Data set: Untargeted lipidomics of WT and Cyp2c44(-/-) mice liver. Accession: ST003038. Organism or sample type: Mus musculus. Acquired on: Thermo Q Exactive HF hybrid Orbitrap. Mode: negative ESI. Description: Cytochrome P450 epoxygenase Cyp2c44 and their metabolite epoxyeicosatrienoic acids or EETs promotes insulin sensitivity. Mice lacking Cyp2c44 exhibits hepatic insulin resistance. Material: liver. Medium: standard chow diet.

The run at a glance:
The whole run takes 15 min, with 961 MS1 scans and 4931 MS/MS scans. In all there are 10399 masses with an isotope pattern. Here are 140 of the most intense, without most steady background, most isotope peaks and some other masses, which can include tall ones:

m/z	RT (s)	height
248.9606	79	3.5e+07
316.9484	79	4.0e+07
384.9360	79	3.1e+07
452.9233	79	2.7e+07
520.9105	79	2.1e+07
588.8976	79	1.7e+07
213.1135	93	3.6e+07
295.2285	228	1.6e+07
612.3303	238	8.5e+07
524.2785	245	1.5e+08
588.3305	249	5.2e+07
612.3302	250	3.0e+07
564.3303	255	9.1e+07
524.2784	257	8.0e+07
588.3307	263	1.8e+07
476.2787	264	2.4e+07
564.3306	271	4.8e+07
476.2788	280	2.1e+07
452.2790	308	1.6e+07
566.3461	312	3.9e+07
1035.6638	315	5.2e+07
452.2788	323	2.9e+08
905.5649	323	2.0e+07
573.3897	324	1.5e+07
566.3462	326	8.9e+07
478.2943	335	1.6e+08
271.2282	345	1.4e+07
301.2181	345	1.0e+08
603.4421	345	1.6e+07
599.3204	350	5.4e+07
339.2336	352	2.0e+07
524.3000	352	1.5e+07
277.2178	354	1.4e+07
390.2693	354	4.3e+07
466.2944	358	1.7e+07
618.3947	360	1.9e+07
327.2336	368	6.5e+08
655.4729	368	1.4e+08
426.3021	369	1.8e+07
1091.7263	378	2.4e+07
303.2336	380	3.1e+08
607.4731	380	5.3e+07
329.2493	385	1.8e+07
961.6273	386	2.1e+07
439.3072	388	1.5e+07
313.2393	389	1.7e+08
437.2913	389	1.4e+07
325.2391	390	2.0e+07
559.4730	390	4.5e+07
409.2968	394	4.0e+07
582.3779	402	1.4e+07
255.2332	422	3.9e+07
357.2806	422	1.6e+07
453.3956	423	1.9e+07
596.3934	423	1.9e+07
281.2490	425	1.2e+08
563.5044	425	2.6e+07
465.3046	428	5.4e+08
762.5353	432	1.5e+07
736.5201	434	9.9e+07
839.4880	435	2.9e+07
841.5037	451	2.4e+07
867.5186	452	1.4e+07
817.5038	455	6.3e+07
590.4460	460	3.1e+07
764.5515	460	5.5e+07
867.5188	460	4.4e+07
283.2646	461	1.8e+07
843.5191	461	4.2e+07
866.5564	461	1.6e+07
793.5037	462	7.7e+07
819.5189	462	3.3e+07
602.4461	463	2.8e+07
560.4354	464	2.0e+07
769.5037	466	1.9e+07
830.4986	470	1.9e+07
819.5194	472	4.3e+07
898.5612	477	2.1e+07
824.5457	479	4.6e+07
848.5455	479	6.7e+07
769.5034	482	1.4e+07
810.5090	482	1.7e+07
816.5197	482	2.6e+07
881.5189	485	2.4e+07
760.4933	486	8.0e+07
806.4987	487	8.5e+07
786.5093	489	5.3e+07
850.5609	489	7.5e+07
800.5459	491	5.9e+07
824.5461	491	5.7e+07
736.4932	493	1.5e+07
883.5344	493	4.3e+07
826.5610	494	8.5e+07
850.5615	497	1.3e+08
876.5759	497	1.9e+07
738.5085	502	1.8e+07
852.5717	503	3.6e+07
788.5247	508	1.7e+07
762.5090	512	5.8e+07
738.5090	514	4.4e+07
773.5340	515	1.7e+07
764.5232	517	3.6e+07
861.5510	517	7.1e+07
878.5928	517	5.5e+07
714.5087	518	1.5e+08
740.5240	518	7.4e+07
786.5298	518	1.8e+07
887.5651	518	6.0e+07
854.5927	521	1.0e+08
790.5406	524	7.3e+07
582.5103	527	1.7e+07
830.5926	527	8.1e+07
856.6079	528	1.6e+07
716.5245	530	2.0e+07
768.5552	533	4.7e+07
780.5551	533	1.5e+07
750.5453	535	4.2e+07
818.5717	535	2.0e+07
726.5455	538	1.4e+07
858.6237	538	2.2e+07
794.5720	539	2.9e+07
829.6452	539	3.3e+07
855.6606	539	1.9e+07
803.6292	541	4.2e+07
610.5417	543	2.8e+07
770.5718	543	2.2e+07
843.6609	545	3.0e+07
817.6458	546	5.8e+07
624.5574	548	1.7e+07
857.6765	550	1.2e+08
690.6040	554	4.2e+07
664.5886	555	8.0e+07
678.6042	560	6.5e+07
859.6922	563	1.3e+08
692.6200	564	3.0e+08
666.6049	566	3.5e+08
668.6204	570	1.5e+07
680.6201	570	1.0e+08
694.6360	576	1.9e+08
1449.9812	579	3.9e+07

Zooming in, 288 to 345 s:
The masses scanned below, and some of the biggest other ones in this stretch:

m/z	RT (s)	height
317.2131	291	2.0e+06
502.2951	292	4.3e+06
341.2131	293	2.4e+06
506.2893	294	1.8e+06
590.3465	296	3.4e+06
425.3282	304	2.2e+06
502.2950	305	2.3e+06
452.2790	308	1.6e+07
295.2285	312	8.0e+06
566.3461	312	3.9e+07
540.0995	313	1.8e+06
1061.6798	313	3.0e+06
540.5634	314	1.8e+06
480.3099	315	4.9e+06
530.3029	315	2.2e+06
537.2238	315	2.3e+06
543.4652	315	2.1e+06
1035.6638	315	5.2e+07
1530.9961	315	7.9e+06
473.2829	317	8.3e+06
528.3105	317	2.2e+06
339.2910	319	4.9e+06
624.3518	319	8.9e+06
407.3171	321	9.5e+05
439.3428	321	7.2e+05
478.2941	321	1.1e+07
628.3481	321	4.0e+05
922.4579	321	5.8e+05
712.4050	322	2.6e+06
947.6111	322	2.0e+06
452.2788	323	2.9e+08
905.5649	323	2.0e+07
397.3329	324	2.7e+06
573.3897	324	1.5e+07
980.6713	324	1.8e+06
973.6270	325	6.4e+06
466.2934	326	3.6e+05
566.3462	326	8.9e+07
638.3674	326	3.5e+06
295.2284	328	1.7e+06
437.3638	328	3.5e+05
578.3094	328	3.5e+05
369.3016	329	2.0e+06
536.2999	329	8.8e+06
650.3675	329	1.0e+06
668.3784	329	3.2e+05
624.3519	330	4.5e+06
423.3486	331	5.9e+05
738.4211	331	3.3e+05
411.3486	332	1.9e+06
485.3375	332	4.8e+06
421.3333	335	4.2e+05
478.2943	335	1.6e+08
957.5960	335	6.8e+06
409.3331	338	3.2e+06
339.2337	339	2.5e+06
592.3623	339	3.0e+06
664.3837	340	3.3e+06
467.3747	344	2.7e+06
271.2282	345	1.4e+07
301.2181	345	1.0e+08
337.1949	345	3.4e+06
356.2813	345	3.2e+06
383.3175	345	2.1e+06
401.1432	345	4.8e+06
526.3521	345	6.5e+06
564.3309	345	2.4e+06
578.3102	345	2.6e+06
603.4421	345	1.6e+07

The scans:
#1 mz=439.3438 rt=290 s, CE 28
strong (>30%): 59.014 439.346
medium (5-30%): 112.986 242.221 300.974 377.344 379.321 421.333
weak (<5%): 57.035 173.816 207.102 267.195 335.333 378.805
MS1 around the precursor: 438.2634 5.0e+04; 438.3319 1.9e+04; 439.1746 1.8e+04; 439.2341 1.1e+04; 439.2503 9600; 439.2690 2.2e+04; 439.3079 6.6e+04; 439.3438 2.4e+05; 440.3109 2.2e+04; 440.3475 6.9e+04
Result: Composition C26H47O5-; not identified further. Estimated probability 0.95.
Fragment ions: m/z 57.035 C3H5O-; m/z 59.014 C2H3O2-; m/z 335.333 C23H43O-; m/z 377.344 C25H45O2- (loss of CH2O3); m/z 421.333 C26H45O4- (loss of H2O); m/z 439.346 C26H47O5- precursor

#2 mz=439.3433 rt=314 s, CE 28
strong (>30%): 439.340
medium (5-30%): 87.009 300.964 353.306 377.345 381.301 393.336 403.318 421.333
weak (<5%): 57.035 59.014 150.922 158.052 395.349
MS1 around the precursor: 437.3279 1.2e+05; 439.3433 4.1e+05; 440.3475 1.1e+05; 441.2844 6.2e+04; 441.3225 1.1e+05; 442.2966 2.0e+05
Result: Mass differences fit H2O to 421.333. Formula candidates: C26H47O5- 0.94. Assuming C26H47O5-: fragments: 421.333 C26H45O4-, 381.301 C23H41O4-, 353.306 C22H41O3-, 87.009 C3H3O3-, 59.014 C2H3O2-, 57.035 C3H5O-.

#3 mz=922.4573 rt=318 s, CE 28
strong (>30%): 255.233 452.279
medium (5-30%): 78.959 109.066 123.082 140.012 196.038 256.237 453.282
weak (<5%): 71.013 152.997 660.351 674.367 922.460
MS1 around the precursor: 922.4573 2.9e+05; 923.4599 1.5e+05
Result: By mass alone: 123.082 C8H11O-, 109.066 C7H9O-.

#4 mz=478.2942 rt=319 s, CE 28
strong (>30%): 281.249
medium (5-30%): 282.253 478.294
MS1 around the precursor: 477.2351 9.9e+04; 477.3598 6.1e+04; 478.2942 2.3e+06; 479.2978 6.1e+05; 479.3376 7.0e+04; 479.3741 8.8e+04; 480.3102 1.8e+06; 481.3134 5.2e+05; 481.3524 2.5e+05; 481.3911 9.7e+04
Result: Lipid: LPE 18:1 (C23H46NO7P, [M-H]-).
Fragment ions: m/z 281.249 C18H33O2-; m/z 478.294 C23H45NO7P- precursor

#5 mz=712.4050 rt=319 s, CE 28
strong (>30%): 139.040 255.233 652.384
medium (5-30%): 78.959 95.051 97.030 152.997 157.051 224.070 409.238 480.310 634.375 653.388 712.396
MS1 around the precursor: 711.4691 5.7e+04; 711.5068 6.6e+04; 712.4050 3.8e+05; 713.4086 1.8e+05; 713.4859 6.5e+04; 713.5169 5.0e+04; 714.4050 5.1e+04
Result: Likely formula C32H62NO11P ([M+HCOO]-, ion C33H63NO13P-). Estimated probability 0.75.
Fragment ions: m/z 78.959 O3P-; m/z 95.051 C6H7O-; m/z 97.030 C5H5O2-; m/z 139.040 C7H7O3-; m/z 152.997 C3H6O5P-; m/z 157.051 C7H9O4-; m/z 224.070 C7H15NO5P-; m/z 255.233 C16H31O2-; m/z 409.238 C19H38O7P-; m/z 480.310 C23H47NO7P-; m/z 634.375 C31H57NO10P- (loss of C2H6O3); m/z 652.384 C31H59NO11P- (loss of C2H4O2)

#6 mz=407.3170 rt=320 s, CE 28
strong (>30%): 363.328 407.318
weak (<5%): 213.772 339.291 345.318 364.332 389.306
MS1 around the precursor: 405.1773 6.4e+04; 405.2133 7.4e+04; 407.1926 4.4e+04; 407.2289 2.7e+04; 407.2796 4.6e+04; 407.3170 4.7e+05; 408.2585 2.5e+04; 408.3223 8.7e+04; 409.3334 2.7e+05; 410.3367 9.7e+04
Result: Composition C25H43O4-; not identified further. Estimated probability 1.00. Likely class: Fatty Acyls.
Fragment ions: m/z 339.291 C21H39O3- (loss of C4H4O); m/z 363.328 C24H43O2- (loss of CO2); m/z 389.306 C25H41O3- (loss of H2O); m/z 407.318 C25H43O4- precursor

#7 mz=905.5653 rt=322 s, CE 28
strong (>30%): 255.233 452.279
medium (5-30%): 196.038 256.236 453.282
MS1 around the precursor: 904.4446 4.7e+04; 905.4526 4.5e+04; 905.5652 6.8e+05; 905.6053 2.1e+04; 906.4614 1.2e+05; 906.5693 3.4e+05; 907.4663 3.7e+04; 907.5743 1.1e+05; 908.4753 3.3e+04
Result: Composition C42H87N2O14P2-; not identified further. Estimated probability 0.95. Likely class: Glycerophospholipids.
Fragment ions: m/z 196.038 C5H11NO5P-; m/z 255.233 C16H31O2-; m/z 452.279 C21H43NO7P-

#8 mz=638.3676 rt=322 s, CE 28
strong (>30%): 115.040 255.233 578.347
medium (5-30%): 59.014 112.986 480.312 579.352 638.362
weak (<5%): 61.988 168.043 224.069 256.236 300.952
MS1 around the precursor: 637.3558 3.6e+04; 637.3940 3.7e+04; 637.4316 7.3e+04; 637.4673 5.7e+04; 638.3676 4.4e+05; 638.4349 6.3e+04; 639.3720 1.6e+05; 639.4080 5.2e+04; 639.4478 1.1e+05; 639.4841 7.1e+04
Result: Tentative composition C30H57NO11P-. Estimated probability 0.82. Likely class: Glycerophospholipids.
Fragment ions: m/z 59.014 C2H3O2-; m/z 115.040 C5H7O3-; m/z 255.233 C16H31O2-; m/z 480.312 C23H47NO7P-; m/z 578.347 C28H53NO9P- (loss of C2H4O2); m/z 638.362 C30H57NO11P- precursor

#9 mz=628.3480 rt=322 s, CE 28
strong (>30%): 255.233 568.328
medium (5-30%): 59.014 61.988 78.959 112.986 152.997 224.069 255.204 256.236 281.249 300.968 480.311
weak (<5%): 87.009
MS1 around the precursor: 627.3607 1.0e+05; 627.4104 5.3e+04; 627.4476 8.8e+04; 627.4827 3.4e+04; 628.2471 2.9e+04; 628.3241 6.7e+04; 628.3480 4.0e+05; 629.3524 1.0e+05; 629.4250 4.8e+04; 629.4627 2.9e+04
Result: Mass differences fit C2H4O2 to 568.328. By mass alone: 59.014 C2H3O2-.

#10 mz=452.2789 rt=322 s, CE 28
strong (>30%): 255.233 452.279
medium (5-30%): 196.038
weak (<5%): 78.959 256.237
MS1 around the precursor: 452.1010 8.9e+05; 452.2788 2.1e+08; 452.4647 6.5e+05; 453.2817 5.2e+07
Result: Level 3: LPE 16:0 | C21H44NO7P | [M-H]-.
Fragment ions: m/z 78.959 O3P-; m/z 196.038 C5H11NO5P-; m/z 255.233 C16H31O2-; m/z 452.279 C21H43NO7P- precursor

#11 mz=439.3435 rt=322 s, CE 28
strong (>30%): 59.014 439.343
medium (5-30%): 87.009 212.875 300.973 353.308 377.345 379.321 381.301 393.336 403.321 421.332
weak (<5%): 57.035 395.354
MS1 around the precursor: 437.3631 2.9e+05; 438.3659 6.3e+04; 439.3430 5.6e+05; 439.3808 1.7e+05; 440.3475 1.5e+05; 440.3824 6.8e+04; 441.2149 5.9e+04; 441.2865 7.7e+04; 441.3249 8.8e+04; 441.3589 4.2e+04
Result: Composition C26H47O5-; not identified further. Estimated probability 0.96.
Fragment ions: m/z 57.035 C3H5O-; m/z 59.014 C2H3O2-; m/z 87.009 C3H3O3-; m/z 381.301 C23H41O4- (loss of C3H6O); m/z 395.354 C25H47O3- (loss of CO2); m/z 403.321 C26H43O3- (loss of 2 H2O); m/z 421.332 C26H45O4- (loss of H2O); m/z 439.343 C26H47O5- precursor

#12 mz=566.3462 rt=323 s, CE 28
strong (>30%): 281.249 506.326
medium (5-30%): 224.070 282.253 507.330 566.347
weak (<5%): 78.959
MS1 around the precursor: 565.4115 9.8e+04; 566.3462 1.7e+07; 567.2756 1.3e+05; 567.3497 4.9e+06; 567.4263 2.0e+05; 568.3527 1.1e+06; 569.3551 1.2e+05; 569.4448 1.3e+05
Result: Level 3: LPC 18:1 | C26H52NO7P | [M+HCOO]-. The chain is known only by its carbons and double bonds.
Fragment ions: m/z 224.070 C7H15NO5P-; m/z 281.249 C18H33O2-; m/z 506.326 C25H49NO7P- (loss of C2H4O2); m/z 566.347 C27H53NO9P- precursor

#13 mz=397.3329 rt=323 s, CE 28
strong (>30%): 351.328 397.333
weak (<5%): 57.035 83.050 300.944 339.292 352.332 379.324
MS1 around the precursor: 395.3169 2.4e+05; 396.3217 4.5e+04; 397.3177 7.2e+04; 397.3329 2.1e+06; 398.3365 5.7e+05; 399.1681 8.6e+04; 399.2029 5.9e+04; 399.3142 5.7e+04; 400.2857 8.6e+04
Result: Composition C24H45O4-; not identified further. Estimated probability 1.00.
Fragment ions: m/z 57.035 C3H5O-; m/z 351.328 C23H43O2- (loss of CH2O2); m/z 397.333 C24H45O4- precursor

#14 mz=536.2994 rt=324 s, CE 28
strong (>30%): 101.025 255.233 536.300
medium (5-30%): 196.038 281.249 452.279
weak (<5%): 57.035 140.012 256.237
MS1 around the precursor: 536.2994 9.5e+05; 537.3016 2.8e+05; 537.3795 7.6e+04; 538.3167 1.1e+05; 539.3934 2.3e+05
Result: Probably PE 20:1;O, C25H48NO9P, as [M-H]-. Estimated probability 0.78.
Fragment ions: m/z 101.025 C4H5O3-; m/z 196.038 C5H11NO5P-; m/z 255.233 C16H31O2-; m/z 281.249 C18H33O2-; m/z 452.279 C21H43NO7P- (loss of C4H4O2); m/z 536.300 C25H47NO9P- precursor

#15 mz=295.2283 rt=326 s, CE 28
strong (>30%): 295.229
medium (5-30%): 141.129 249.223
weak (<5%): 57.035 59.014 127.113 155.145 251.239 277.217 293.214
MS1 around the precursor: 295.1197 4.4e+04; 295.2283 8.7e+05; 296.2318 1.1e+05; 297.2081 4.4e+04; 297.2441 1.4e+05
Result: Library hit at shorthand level: FA 18:2;O | C18H32O3 | [M-H]-. Belongs to fatty acid.
Fragment ions: m/z 127.113 C8H15O-; m/z 141.129 C9H17O-; m/z 155.145 C10H19O-; m/z 249.223 C17H29O- (loss of CH2O2); m/z 277.217 C18H29O2- (loss of H2O); m/z 295.229 C18H31O3- precursor

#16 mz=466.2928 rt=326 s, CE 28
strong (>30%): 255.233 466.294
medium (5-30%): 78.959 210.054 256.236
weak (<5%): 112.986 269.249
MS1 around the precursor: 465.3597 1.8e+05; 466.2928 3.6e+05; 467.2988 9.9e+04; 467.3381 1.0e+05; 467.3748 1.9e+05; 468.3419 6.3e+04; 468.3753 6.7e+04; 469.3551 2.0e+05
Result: Likely formula C22H46NO7P ([M-H]-, ion C22H45NO7P-). Estimated probability 0.96. Likely class: Glycerophospholipids.
Fragment ions: m/z 78.959 O3P-; m/z 210.054 C6H13NO5P-; m/z 255.233 C16H31O2-; m/z 466.294 C22H45NO7P- precursor
Structure candidates for C22H46NO7P [M-H]-, most likely first: CCCCCCCCCCCCCCCC(=O)OCC(O)COP(=O)(O)OCCNC (in silico): 0.20; 1-(2-methoxy-5Z-hexadecenyl)-glycero-3-phosphoethanolamine, CCCCCCCCCCC=CCCC(COCC(O)COP(=O)(O)OCCN)OC: 0.05; CCCCCCCCCCCCCCCC(=O)OCC(COP(=O)(O)OCCN)OC: 0.04; something else: 0.71

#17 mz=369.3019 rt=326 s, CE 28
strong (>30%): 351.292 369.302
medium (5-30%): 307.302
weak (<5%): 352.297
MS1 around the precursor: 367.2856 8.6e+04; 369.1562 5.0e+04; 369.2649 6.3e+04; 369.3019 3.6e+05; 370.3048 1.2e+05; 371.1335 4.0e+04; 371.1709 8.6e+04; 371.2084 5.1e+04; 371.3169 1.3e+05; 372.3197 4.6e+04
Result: Composition C22H41O4-; not identified further. Estimated probability 1.00. Likely class: Fatty Acyls.
Fragment ions: m/z 307.302 C21H39O- (loss of CH2O3); m/z 351.292 C22H39O3- (loss of H2O); m/z 369.302 C22H41O4- precursor

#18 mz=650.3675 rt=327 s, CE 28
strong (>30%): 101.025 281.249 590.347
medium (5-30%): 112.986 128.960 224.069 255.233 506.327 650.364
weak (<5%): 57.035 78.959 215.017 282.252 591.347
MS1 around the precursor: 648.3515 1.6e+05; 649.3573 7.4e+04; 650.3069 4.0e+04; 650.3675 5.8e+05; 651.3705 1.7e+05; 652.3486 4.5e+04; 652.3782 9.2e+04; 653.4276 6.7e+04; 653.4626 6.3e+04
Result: Tentatively the lipid PC 22:2;O (C30H56NO9P, [M+HCOO]-). Estimated probability 0.69.
Fragment ions: m/z 101.025 C4H5O3-; m/z 224.069 C7H15NO5P-; m/z 255.233 C16H31O2-; m/z 281.249 C18H33O2-; m/z 506.327 C25H49NO7P-; m/z 590.347 C29H53NO9P- (loss of C2H4O2); m/z 650.364 C31H57NO11P- precursor

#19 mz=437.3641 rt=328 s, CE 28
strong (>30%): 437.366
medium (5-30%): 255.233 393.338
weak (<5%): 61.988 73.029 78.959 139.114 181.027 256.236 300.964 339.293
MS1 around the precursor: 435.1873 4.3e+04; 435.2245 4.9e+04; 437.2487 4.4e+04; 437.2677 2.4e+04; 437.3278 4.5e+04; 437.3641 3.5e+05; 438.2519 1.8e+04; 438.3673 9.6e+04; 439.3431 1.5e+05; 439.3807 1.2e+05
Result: Composition C27H49O4-; not identified further. Estimated probability 0.99.
Fragment ions: m/z 73.029 C3H5O2-; m/z 139.114 C9H15O-; m/z 255.233 C16H31O2-; m/z 393.338 C25H45O3- (loss of C2H4O); m/z 437.366 C27H49O4- precursor

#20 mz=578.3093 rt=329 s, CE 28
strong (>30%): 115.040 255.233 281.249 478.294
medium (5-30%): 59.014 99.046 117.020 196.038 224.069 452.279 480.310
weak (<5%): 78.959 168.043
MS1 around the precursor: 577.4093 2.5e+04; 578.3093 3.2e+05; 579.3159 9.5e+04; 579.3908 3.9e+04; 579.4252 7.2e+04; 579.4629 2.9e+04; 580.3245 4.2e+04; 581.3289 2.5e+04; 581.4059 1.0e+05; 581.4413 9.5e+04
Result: Tentatively the lipid PE 22:2;O2 (C27H50NO10P, [M-H]-). A better scan would help confirm this. Estimated probability 0.58.
Fragment ions: m/z 59.014 C2H3O2-; m/z 78.959 O3P-; m/z 99.046 C5H7O2-; m/z 115.040 C5H7O3-; m/z 117.020 C4H5O4-; m/z 196.038 C5H11NO5P-; m/z 224.069 C7H15NO5P-; m/z 255.233 C16H31O2-; m/z 281.249 C18H33O2-; m/z 452.279 C21H43NO7P-; m/z 478.294 C23H45NO7P-; m/z 480.310 C23H47NO7P- (loss of C4H2O3)

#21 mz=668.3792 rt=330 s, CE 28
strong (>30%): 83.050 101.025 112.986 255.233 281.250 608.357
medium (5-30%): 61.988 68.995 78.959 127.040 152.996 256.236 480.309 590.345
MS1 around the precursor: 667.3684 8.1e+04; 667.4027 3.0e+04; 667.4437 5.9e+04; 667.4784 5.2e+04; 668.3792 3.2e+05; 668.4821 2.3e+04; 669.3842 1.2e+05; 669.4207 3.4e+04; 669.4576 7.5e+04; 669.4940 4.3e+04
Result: Composition C31H59NO12P-; not identified further. Estimated probability 0.99. Likely class: Glycerophospholipids.
Fragment ions: m/z 78.959 O3P-; m/z 83.050 C5H7O-; m/z 101.025 C4H5O3-; m/z 127.040 C6H7O3-; m/z 152.996 C3H6O5P-; m/z 255.233 C16H31O2-; m/z 281.250 C18H33O2-; m/z 480.309 C23H47NO7P-; m/z 608.357 C29H55NO10P- (loss of C2H4O2)

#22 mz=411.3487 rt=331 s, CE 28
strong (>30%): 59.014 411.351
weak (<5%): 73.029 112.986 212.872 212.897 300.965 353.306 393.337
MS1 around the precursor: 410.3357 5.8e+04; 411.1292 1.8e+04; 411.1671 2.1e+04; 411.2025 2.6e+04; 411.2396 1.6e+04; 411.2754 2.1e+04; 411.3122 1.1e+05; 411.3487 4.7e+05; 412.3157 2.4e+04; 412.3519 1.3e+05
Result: Composition C25H47O4-; not identified further. Estimated probability 0.99.
Fragment ions: m/z 59.014 C2H3O2-; m/z 353.306 C22H41O3- (loss of C3H6O); m/z 393.337 C25H45O3- (loss of H2O); m/z 411.351 C25H47O4- precursor

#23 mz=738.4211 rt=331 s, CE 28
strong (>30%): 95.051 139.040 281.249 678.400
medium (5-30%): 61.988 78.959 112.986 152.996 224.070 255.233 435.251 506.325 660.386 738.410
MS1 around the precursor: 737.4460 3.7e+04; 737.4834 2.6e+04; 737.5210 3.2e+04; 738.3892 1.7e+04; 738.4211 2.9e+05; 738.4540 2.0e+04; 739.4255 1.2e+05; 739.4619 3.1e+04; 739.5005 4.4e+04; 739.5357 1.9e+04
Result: Mass differences fit C2H4O2 to 678.400. By mass alone: 139.040 C7H7O3-, 95.051 C6H7O-.

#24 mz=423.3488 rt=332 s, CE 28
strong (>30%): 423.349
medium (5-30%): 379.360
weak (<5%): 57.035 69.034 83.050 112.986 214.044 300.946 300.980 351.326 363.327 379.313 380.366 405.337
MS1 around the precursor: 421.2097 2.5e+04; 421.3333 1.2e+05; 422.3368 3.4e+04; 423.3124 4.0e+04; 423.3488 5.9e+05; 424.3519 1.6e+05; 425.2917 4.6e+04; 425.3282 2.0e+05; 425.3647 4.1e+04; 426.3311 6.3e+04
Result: Likely formula C26H48O4 ([M-H]-, ion C26H47O4-). Estimated probability 0.94. Likely class: Fatty Acyls.
Fragment ions: m/z 57.035 C3H5O-; m/z 83.050 C5H7O-; m/z 363.327 C24H43O2- (loss of C2H4O2); m/z 379.360 C25H47O2- (loss of CO2); m/z 405.337 C26H45O3- (loss of H2O); m/z 423.349 C26H47O4- precursor

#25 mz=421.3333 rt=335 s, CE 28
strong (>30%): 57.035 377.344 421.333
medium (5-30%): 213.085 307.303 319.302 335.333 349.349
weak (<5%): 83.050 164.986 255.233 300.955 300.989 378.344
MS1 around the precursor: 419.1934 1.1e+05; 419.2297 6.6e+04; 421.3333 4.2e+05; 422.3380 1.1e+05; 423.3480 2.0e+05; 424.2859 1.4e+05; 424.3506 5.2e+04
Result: Likely formula C26H46O4 ([M-H]-, ion C26H45O4-). Estimated probability 0.95.
Fragment ions: m/z 57.035 C3H5O-; m/z 83.050 C5H7O-; m/z 255.233 C16H31O2-; m/z 319.302 C22H39O-; m/z 335.333 C23H43O- (loss of C3H2O3); m/z 349.349 C24H45O- (loss of C2O3); m/z 377.344 C25H45O2- (loss of CO2); m/z 421.333 C26H45O4- precursor

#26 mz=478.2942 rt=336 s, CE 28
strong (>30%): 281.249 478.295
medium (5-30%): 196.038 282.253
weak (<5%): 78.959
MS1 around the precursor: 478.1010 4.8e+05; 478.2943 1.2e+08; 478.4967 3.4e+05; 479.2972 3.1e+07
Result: [M-H]- of LPE 18:1, C23H46NO7P (rule-based lipid annotation).
Fragment ions: m/z 196.038 C5H11NO5P-; m/z 281.249 C18H33O2-; m/z 478.295 C23H45NO7P- precursor

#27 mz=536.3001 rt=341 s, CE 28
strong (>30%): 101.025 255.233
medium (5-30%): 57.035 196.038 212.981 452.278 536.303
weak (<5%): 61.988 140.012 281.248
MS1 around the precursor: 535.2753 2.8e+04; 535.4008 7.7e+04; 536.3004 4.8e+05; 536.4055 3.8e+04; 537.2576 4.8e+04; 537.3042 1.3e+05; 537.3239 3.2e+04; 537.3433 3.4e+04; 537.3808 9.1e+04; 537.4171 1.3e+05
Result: Probably PE 20:1;O, C25H48NO9P, as [M-H]-. Estimated probability 0.78.
Fragment ions: m/z 57.035 C3H5O-; m/z 101.025 C4H5O3-; m/z 140.012 C2H7NO4P-; m/z 196.038 C5H11NO5P-; m/z 212.981 C4H6O8P-; m/z 255.233 C16H31O2-; m/z 281.248 C18H33O2-; m/z 452.278 C21H43NO7P- (loss of C4H4O2); m/z 536.303 C25H47NO9P- precursor

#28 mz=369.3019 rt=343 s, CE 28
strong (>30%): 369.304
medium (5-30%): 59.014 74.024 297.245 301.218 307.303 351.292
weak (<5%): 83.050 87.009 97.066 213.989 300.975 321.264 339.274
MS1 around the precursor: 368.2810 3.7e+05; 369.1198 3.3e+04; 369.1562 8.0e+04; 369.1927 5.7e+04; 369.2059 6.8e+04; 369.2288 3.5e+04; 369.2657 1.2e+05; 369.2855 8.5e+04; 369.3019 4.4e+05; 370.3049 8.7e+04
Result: Mass differences fit H2O to 351.292. Formula candidates: C22H41O4- 0.93. Assuming C22H41O4-: fragments: 351.292 C22H39O3-, 297.245 C18H33O3-, 97.066 C6H9O-, 87.009 C3H3O3-, 83.050 C5H7O-, 59.014 C2H3O2-. The spectrum may be mixed.

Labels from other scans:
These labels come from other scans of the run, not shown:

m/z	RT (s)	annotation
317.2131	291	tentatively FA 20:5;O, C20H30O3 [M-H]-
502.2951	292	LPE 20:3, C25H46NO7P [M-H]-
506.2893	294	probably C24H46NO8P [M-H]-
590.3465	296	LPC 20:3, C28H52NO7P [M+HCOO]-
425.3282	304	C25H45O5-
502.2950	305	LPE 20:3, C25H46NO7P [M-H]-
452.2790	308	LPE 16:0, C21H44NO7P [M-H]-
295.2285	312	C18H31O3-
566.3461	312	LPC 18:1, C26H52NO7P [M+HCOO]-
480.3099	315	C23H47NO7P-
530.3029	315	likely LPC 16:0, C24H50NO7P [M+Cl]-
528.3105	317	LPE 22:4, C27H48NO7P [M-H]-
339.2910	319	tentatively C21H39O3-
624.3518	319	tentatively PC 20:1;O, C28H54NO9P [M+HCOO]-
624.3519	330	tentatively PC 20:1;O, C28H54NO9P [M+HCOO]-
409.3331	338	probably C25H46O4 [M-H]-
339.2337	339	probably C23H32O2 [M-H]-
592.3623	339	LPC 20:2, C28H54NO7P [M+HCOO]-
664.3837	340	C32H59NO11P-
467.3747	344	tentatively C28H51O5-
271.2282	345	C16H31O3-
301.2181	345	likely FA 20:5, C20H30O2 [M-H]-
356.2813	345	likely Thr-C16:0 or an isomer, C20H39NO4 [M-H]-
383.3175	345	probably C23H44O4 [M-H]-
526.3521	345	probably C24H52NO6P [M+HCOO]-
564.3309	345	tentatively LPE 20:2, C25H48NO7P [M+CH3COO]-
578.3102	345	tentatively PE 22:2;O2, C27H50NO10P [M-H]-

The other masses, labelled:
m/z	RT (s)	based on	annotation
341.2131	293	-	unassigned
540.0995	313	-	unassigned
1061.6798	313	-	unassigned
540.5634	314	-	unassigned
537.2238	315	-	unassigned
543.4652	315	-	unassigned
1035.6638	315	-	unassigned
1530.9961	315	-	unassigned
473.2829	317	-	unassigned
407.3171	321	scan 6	C25H43O4-
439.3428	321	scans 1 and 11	C26H47O5-
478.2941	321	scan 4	LPE 18:1, C23H46NO7P [M-H]-
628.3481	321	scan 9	unassigned
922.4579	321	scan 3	unassigned
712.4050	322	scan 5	probably C32H62NO11P [M+HCOO]-
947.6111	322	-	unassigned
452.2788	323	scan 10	LPE 16:0, C21H44NO7P [M-H]-
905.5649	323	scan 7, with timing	probably [2M-H]- of the molecule that gives 452.2788 (LPE 16:0)
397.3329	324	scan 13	C24H45O4-
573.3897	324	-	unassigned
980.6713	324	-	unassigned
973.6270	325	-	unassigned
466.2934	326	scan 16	probably C22H46NO7P [M-H]-
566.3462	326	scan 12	LPC 18:1, C26H52NO7P [M+HCOO]-
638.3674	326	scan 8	tentatively C30H57NO11P-
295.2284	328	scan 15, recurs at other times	putatively FA 18:2;O, C18H32O3 [M-H]- (perhaps background, or a peak's tail)
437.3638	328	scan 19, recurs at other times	C27H49O4- (perhaps background, or a peak's tail)
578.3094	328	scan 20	tentatively PE 22:2;O2, C27H50NO10P [M-H]-
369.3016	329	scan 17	C22H41O4-
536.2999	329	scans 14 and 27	likely PE 20:1;O, C25H48NO9P [M-H]-
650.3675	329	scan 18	tentatively PC 22:2;O, C30H56NO9P [M+HCOO]-
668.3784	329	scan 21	C31H59NO12P-
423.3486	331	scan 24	probably C26H48O4 [M-H]-
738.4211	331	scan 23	unassigned
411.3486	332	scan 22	C25H47O4-
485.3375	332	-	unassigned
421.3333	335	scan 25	probably C26H46O4 [M-H]-
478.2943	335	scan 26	LPE 18:1, C23H46NO7P [M-H]-
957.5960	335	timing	probably [2M-H]- of the molecule that gives 478.2943 (LPE 18:1)
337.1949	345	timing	probably [M+Cl]- of the molecule that gives 301.2181 (likely FA 20:5)
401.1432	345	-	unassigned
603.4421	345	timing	probably [2M-H]- of the molecule that gives 301.2181 (likely FA 20:5)

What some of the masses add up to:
- At 323 s, 2 masses probably come from one molecule, LPE 16:0 (C21H44NO7P): 452.2788 [M-H]- and 905.5649 [2M-H]-.
- At 335 s, 2 masses probably come from one molecule, LPE 18:1 (C23H46NO7P): 478.2943 [M-H]- and 957.5960 [2M-H]-.
- At 345 s, 3 masses probably come from one molecule, likely FA 20:5 (C20H30O2): 301.2181 [M-H]-, 337.1949 [M+Cl]- and 603.4421 [2M-H]-.